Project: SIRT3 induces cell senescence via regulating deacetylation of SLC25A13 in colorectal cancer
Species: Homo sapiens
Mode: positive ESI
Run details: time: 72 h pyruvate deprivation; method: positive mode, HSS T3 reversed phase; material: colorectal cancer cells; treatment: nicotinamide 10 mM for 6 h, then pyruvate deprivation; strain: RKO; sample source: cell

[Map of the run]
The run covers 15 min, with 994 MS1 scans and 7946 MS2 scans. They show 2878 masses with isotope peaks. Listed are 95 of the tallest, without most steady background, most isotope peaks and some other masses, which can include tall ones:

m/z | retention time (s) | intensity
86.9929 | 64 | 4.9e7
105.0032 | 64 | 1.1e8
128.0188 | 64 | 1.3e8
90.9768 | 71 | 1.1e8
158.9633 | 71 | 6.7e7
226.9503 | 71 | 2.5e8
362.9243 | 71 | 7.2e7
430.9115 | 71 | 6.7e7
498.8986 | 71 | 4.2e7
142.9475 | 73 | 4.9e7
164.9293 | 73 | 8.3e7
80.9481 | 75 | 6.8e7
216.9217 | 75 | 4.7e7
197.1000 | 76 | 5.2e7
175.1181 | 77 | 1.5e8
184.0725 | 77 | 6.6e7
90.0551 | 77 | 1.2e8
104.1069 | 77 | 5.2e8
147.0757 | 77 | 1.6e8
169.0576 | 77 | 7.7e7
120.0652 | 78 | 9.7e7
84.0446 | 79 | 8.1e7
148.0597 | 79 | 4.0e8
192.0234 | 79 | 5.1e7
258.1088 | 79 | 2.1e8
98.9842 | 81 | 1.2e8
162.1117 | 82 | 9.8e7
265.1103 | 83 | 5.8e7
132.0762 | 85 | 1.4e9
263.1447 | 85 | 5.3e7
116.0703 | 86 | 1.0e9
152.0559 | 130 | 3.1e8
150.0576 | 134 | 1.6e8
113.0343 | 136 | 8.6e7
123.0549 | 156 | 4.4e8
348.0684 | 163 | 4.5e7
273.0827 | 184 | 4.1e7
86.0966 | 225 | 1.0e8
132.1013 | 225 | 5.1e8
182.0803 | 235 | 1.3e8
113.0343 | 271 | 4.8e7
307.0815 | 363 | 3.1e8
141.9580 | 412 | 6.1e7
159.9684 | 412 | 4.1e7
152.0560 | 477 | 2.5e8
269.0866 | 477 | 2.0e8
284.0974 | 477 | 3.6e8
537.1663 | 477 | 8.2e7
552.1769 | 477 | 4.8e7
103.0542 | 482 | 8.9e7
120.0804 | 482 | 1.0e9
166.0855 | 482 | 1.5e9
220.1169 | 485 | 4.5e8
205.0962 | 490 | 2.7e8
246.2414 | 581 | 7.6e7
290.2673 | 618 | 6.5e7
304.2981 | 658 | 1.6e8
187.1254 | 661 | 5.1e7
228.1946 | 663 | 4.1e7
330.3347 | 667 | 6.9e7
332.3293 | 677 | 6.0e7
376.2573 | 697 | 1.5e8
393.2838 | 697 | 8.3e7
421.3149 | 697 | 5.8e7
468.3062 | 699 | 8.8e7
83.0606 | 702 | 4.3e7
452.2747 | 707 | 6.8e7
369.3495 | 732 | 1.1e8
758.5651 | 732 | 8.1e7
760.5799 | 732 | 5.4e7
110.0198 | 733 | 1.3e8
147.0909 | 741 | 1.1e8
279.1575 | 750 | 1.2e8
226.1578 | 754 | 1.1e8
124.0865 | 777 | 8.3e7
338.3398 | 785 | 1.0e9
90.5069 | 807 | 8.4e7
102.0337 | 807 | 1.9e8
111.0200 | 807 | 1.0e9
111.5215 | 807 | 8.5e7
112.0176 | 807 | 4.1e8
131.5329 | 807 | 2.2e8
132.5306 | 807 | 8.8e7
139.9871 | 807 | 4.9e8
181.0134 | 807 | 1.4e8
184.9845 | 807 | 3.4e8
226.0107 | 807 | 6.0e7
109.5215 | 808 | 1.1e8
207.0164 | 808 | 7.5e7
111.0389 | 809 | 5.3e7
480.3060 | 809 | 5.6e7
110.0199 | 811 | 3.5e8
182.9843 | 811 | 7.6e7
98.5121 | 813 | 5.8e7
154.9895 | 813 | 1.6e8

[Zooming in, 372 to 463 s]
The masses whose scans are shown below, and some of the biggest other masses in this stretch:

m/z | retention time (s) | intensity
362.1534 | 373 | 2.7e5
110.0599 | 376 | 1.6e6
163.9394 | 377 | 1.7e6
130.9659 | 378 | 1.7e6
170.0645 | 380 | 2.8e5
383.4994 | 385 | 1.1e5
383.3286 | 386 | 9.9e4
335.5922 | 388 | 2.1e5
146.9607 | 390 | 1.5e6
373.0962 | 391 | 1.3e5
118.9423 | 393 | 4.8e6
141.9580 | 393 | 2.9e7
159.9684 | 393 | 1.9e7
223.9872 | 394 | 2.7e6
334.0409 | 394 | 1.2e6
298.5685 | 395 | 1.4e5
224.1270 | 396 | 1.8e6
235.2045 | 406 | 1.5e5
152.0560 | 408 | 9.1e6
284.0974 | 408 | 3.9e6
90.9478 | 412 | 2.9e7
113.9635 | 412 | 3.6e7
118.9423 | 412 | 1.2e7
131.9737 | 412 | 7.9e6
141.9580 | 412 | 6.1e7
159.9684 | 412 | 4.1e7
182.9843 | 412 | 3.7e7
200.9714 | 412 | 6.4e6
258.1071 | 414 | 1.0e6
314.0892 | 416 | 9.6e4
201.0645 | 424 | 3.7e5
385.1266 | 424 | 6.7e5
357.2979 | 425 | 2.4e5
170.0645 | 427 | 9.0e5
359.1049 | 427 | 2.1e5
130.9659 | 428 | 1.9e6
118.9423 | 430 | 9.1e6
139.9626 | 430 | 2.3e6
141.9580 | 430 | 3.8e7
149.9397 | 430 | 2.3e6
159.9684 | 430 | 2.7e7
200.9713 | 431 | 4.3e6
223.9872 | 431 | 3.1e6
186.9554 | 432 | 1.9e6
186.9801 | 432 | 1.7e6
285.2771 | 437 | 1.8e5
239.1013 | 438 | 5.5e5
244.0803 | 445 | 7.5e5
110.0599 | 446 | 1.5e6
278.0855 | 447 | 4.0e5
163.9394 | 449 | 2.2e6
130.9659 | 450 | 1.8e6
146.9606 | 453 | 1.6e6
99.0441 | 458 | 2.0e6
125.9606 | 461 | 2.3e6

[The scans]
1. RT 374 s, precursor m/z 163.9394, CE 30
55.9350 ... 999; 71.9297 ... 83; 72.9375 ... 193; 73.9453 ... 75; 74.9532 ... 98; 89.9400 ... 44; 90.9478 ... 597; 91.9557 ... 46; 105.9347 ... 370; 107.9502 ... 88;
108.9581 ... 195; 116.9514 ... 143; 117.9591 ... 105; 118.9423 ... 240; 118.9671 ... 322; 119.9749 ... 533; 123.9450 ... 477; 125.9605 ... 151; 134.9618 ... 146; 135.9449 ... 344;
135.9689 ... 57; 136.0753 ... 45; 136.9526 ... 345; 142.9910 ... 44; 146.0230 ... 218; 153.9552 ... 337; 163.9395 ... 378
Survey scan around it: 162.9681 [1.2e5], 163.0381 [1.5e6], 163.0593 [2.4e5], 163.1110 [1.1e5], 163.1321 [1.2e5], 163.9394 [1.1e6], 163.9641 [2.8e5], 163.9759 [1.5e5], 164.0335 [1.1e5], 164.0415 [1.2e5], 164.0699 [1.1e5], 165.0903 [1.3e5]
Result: Reads as inorganic or metal-containing ion. (p = 0.80)

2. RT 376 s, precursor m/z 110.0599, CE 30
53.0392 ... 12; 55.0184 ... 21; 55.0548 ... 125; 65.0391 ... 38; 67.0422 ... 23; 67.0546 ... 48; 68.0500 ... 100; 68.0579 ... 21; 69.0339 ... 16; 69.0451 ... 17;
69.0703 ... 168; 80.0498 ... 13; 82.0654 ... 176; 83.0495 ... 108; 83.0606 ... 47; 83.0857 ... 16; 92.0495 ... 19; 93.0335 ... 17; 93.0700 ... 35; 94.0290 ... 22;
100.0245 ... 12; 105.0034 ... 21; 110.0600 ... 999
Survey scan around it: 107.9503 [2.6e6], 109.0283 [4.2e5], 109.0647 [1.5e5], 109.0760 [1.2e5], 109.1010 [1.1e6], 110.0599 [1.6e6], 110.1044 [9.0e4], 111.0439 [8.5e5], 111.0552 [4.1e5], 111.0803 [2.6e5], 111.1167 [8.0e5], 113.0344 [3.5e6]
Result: C6H8NO+; most likely C6H7NO as [M+H]+. No structure assigned. (p = 0.72).
Annotated peaks: m/z 53.0392 C4H5+ loss of C2H3NO | m/z 55.0184 C3H3O+ loss of C3H5N | m/z 55.0548 C4H7+ loss of C2HNO | m/z 65.0391 C5H5+ loss of CH3NO | m/z 67.0546 C5H7+ loss of HNCO | m/z 68.0500 C4H6N+ loss of C2H2O | m/z 69.0339 C4H5O+ loss of C2H3N | m/z 80.0498 C5H6N+ loss of CH2O | m/z 82.0654 C5H8N+ loss of CO | m/z 83.0495 C5H7O+ loss of HCN | m/z 92.0495 C6H6N+ loss of H2O | m/z 93.0335 C6H5O+ loss of NH3 | m/z 94.0290 C5H4NO+ loss of CH4 | m/z 110.0600 precursor

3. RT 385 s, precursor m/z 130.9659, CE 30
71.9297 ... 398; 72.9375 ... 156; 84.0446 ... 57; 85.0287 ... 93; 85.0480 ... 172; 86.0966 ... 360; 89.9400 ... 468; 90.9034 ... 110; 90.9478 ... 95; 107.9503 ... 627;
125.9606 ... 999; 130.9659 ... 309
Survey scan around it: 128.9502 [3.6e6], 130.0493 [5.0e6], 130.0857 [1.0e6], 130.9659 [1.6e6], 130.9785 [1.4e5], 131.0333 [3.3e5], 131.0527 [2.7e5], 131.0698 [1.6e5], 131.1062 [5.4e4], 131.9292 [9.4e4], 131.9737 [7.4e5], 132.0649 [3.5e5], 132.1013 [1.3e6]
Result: Reads as inorganic or metal-containing ion. (p = 0.80)

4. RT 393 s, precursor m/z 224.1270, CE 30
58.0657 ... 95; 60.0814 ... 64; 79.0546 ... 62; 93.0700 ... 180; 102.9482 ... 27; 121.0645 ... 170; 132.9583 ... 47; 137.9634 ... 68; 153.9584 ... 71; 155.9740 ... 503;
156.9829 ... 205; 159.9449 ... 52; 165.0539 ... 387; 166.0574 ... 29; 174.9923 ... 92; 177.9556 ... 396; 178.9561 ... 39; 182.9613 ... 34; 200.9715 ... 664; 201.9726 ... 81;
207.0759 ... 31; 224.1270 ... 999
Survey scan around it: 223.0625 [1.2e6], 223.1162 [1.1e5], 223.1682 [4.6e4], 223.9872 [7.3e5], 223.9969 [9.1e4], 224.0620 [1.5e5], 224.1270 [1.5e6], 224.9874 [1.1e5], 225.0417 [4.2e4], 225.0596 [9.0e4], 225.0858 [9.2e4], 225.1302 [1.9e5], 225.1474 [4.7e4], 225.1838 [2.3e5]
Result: Best ion formula, uncertain: C12H18NO3+. Some main peaks are unassigned, so the spectrum may be mixed.

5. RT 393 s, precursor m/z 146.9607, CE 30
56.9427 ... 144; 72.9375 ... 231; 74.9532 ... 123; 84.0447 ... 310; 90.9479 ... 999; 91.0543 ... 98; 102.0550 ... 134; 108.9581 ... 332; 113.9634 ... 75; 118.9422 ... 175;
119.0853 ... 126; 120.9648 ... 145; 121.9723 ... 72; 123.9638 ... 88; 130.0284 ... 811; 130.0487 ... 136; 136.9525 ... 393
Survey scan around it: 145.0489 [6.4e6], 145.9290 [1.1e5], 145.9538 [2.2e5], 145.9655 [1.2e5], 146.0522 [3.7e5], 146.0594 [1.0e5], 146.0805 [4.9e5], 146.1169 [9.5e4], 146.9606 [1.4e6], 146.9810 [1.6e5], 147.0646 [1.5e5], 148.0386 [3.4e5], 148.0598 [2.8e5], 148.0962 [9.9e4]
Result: Unassigned.

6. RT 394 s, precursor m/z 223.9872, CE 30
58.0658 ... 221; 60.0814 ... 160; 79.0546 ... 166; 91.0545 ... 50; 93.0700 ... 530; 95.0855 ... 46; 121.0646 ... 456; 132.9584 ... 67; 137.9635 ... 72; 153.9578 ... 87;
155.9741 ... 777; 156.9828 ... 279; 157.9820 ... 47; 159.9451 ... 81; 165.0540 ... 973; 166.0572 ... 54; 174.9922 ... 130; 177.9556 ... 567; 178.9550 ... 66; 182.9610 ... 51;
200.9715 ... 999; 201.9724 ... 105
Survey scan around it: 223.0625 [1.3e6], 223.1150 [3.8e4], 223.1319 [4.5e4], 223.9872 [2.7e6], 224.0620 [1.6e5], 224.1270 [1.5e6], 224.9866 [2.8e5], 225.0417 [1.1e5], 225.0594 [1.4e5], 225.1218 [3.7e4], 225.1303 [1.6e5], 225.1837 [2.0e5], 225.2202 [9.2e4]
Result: No confident match or formula.

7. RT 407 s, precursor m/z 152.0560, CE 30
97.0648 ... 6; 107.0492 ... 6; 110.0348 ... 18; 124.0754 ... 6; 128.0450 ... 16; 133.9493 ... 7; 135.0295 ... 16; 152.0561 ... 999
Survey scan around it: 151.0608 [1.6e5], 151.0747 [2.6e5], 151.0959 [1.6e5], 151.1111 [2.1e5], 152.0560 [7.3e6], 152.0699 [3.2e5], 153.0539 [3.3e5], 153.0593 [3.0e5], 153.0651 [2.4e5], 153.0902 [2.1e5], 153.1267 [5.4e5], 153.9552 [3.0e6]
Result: The ion is C5H6N5O+. This scan alone may not settle the call.

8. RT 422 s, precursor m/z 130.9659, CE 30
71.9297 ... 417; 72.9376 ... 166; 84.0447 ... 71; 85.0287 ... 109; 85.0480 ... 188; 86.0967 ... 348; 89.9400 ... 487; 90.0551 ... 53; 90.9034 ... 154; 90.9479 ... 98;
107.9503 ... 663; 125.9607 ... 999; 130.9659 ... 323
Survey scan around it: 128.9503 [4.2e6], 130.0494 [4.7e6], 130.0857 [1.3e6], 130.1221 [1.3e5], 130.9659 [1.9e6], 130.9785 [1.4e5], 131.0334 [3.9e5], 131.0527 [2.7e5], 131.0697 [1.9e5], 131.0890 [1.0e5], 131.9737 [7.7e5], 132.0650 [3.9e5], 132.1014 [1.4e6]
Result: Reads as inorganic or metal-containing ion. (p = 0.80)

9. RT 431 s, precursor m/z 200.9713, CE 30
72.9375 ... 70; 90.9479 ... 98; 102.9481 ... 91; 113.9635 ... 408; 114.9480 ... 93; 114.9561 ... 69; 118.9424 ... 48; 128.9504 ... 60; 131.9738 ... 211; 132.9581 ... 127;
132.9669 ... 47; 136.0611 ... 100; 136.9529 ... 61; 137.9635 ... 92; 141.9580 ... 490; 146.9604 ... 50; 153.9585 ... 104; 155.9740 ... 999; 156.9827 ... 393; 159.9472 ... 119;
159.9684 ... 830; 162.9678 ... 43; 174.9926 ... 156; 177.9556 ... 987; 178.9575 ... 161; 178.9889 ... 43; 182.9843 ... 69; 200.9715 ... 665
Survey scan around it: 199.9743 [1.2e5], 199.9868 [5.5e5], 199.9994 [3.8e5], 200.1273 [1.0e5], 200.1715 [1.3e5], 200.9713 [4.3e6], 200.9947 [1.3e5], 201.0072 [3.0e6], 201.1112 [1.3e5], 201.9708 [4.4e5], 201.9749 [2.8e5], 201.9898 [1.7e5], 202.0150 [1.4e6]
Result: Reads as inorganic or metal-containing ion. (p = 0.80)

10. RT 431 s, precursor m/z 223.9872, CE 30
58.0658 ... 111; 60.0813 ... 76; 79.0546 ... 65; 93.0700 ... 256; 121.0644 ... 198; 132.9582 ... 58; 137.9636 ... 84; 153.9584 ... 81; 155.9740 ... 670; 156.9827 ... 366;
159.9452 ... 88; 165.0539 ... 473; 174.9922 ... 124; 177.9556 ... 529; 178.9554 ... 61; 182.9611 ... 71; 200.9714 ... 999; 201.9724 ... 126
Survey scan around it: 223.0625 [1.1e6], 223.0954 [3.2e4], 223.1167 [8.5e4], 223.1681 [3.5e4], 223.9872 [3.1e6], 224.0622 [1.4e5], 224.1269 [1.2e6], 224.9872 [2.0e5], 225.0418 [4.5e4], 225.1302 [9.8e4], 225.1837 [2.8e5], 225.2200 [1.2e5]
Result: Unknown.

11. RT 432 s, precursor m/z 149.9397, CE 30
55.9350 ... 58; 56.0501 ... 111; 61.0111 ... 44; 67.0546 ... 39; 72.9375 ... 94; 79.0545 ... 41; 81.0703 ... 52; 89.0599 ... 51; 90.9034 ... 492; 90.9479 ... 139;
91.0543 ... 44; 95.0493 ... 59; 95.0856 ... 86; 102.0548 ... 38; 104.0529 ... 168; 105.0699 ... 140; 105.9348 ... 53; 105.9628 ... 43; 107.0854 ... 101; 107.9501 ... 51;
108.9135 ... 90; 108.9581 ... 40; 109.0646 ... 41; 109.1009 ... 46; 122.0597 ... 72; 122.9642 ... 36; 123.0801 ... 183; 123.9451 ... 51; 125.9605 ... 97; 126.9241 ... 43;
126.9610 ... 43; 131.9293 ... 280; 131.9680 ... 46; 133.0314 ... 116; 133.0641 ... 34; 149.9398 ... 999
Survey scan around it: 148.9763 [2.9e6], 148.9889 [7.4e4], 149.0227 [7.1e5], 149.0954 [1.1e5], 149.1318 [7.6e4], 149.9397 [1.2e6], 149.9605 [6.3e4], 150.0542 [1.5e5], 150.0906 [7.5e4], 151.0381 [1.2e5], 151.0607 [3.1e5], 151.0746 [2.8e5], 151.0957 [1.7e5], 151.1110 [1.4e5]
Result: Losses from the precursor: H2O to 131.9293.

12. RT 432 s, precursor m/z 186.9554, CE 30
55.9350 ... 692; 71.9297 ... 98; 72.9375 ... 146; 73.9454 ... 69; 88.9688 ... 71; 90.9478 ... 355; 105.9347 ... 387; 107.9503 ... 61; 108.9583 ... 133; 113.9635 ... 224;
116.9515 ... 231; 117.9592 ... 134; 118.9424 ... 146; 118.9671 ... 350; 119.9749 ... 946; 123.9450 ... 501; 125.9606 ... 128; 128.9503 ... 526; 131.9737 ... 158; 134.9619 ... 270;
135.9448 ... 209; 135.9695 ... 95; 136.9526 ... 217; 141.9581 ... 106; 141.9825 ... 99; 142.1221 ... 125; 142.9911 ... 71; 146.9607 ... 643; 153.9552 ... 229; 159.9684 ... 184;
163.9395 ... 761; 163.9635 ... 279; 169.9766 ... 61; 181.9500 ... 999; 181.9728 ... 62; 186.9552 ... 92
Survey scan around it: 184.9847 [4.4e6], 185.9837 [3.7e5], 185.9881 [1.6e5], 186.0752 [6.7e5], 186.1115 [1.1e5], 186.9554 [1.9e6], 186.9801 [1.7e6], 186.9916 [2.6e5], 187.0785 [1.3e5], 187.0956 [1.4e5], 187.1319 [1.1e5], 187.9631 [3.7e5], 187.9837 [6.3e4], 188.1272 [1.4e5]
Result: Reads as inorganic or metal-containing ion. (p = 0.80) The spectrum may be mixed.

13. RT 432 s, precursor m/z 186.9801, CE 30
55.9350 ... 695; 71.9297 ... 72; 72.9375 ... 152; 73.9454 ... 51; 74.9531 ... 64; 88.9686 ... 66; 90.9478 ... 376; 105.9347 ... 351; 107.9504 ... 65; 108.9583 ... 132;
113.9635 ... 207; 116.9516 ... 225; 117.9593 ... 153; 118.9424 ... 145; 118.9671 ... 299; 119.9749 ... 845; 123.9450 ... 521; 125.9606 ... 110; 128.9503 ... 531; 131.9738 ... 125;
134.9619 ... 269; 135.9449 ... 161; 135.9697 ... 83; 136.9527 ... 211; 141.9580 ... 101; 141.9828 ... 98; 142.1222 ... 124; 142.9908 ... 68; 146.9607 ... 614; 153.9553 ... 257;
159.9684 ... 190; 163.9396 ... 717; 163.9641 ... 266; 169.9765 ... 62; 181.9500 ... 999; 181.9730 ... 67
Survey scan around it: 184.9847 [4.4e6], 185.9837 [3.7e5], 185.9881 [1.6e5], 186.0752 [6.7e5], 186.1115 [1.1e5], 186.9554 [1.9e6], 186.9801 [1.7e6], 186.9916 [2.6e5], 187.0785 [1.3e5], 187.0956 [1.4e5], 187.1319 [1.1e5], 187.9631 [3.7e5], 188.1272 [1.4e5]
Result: Reads as inorganic or metal-containing ion. (p = 0.80) The spectrum may be mixed.

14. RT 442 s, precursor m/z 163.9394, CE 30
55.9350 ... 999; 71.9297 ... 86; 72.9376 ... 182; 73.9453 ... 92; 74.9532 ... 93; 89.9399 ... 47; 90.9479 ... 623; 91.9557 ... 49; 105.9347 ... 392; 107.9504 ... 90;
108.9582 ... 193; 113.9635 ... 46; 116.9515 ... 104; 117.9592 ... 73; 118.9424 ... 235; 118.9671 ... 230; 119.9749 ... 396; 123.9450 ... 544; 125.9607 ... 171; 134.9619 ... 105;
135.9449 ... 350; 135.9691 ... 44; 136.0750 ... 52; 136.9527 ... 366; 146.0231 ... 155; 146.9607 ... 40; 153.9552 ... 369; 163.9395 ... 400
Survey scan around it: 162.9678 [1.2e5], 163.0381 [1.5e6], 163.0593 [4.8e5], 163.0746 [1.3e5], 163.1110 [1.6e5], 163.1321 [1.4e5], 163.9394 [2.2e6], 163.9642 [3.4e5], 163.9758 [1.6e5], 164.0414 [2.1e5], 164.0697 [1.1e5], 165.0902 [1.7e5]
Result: Reads as inorganic or metal-containing ion. (p = 0.80)

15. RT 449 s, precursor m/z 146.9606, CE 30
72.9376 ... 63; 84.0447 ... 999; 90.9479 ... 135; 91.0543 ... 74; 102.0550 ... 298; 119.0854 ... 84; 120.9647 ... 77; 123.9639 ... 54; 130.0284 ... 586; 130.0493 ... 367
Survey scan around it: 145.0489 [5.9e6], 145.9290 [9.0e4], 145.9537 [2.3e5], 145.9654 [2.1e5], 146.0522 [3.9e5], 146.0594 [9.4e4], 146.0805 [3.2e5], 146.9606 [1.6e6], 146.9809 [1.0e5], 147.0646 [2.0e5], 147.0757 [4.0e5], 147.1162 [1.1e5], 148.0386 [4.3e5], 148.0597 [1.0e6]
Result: Unassigned.

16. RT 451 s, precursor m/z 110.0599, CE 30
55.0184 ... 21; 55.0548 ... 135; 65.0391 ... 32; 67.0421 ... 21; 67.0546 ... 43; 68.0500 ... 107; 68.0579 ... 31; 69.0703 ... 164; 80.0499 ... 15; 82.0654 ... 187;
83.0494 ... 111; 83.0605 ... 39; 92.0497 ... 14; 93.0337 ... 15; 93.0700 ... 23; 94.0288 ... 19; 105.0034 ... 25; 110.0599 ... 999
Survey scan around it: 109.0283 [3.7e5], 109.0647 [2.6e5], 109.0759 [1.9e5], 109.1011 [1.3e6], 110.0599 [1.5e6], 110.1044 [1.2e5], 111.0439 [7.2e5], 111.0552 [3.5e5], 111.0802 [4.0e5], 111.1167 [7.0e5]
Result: C6H8NO+; most likely C6H7NO as [M+H]+. No structure assigned. (p = 0.72).
Annotated peaks: m/z 55.0184 C3H3O+ loss of C3H5N | m/z 55.0548 C4H7+ loss of C2HNO | m/z 65.0391 C5H5+ loss of CH3NO | m/z 67.0546 C5H7+ loss of HNCO | m/z 68.0500 C4H6N+ loss of C2H2O | m/z 80.0499 C5H6N+ loss of CH2O | m/z 82.0654 C5H8N+ loss of CO | m/z 83.0494 C5H7O+ loss of HCN | m/z 92.0497 C6H6N+ loss of H2O | m/z 93.0337 C6H5O+ loss of NH3 | m/z 94.0288 C5H4NO+ loss of CH4 | m/z 110.0599 precursor

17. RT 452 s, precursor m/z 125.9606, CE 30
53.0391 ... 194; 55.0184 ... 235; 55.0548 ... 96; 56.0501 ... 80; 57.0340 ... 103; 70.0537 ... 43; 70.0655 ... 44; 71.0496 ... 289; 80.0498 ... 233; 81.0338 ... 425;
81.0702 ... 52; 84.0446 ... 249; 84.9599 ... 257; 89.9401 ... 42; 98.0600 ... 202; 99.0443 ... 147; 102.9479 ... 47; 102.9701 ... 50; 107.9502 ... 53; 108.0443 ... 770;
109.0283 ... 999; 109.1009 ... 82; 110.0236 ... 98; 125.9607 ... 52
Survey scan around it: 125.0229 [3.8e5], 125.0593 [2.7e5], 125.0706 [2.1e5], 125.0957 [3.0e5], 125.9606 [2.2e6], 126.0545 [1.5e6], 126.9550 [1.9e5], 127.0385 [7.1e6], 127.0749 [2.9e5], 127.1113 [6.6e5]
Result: No confident match or formula.

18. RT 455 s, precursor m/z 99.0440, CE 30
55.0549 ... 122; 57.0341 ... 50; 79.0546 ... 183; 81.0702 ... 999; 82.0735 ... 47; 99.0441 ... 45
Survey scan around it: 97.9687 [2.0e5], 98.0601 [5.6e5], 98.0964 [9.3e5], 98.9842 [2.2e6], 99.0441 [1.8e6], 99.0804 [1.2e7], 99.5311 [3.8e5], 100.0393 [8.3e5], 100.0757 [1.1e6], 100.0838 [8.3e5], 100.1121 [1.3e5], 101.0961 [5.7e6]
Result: C5H7O2+; most likely C5H6O2 as [M+H]+. No structure assigned. Some main peaks are unassigned, so the spectrum may be mixed. The spectrum may be mixed.

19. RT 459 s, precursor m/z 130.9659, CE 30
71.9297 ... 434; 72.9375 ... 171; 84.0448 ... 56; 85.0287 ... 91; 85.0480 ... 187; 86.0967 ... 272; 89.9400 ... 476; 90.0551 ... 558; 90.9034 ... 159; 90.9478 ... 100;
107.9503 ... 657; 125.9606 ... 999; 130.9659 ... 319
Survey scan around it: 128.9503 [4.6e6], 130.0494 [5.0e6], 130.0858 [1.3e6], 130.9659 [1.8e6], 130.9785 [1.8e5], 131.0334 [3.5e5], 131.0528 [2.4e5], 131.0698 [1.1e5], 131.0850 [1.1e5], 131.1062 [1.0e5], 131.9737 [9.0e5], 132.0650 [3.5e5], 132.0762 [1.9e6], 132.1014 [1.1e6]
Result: Reads as inorganic or metal-containing ion. (p = 0.80)

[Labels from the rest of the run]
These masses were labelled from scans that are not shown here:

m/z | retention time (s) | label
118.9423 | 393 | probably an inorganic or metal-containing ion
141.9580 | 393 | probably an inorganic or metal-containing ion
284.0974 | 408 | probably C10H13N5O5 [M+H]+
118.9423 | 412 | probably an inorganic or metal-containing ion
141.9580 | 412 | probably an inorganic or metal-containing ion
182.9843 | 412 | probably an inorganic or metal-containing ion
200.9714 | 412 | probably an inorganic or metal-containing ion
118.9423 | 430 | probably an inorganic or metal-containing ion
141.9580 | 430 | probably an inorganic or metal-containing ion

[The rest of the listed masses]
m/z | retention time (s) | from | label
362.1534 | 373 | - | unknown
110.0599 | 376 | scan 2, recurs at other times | probably C6H7NO [M+H]+ (perhaps background, or a peak's tail)
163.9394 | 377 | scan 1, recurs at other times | probably an inorganic or metal-containing ion (perhaps background, or a peak's tail)
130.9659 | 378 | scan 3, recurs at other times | probably an inorganic or metal-containing ion (perhaps background, or a peak's tail)
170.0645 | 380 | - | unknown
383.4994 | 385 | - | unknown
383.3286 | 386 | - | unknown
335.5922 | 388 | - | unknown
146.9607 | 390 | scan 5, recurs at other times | unknown (perhaps background, or a peak's tail)
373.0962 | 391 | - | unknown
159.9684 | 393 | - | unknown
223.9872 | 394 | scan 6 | unknown
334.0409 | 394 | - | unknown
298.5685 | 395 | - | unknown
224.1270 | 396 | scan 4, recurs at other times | tentatively C12H18NO3+ (the spectrum may be mixed) (perhaps background, or a peak's tail)
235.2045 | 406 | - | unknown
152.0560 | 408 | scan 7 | probably C5H6N5O+
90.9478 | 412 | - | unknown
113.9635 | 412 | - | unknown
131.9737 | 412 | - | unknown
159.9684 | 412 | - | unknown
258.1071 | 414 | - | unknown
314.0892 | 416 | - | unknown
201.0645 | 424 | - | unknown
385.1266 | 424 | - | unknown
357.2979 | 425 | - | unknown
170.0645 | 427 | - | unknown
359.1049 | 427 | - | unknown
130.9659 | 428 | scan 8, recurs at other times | probably an inorganic or metal-containing ion (perhaps background, or a peak's tail)
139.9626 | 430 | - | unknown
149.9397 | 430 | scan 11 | unknown
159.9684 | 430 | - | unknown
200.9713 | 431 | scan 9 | probably an inorganic or metal-containing ion
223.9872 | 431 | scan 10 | unknown
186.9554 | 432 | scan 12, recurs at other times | probably an inorganic or metal-containing ion (perhaps background, or a peak's tail)
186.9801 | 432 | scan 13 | probably an inorganic or metal-containing ion
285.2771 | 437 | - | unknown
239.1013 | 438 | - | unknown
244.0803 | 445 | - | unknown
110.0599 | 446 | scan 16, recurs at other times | probably C6H7NO [M+H]+ (perhaps background, or a peak's tail)
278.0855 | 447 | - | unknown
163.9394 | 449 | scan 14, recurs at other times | probably an inorganic or metal-containing ion (perhaps background, or a peak's tail)
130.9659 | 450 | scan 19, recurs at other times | probably an inorganic or metal-containing ion (perhaps background, or a peak's tail)
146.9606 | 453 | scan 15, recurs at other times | unknown (perhaps background, or a peak's tail)
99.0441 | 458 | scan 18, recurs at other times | probably C5H6O2 [M+H]+ (the spectrum may be mixed) (perhaps background, or a peak's tail)
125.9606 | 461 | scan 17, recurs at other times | unknown (perhaps background, or a peak's tail)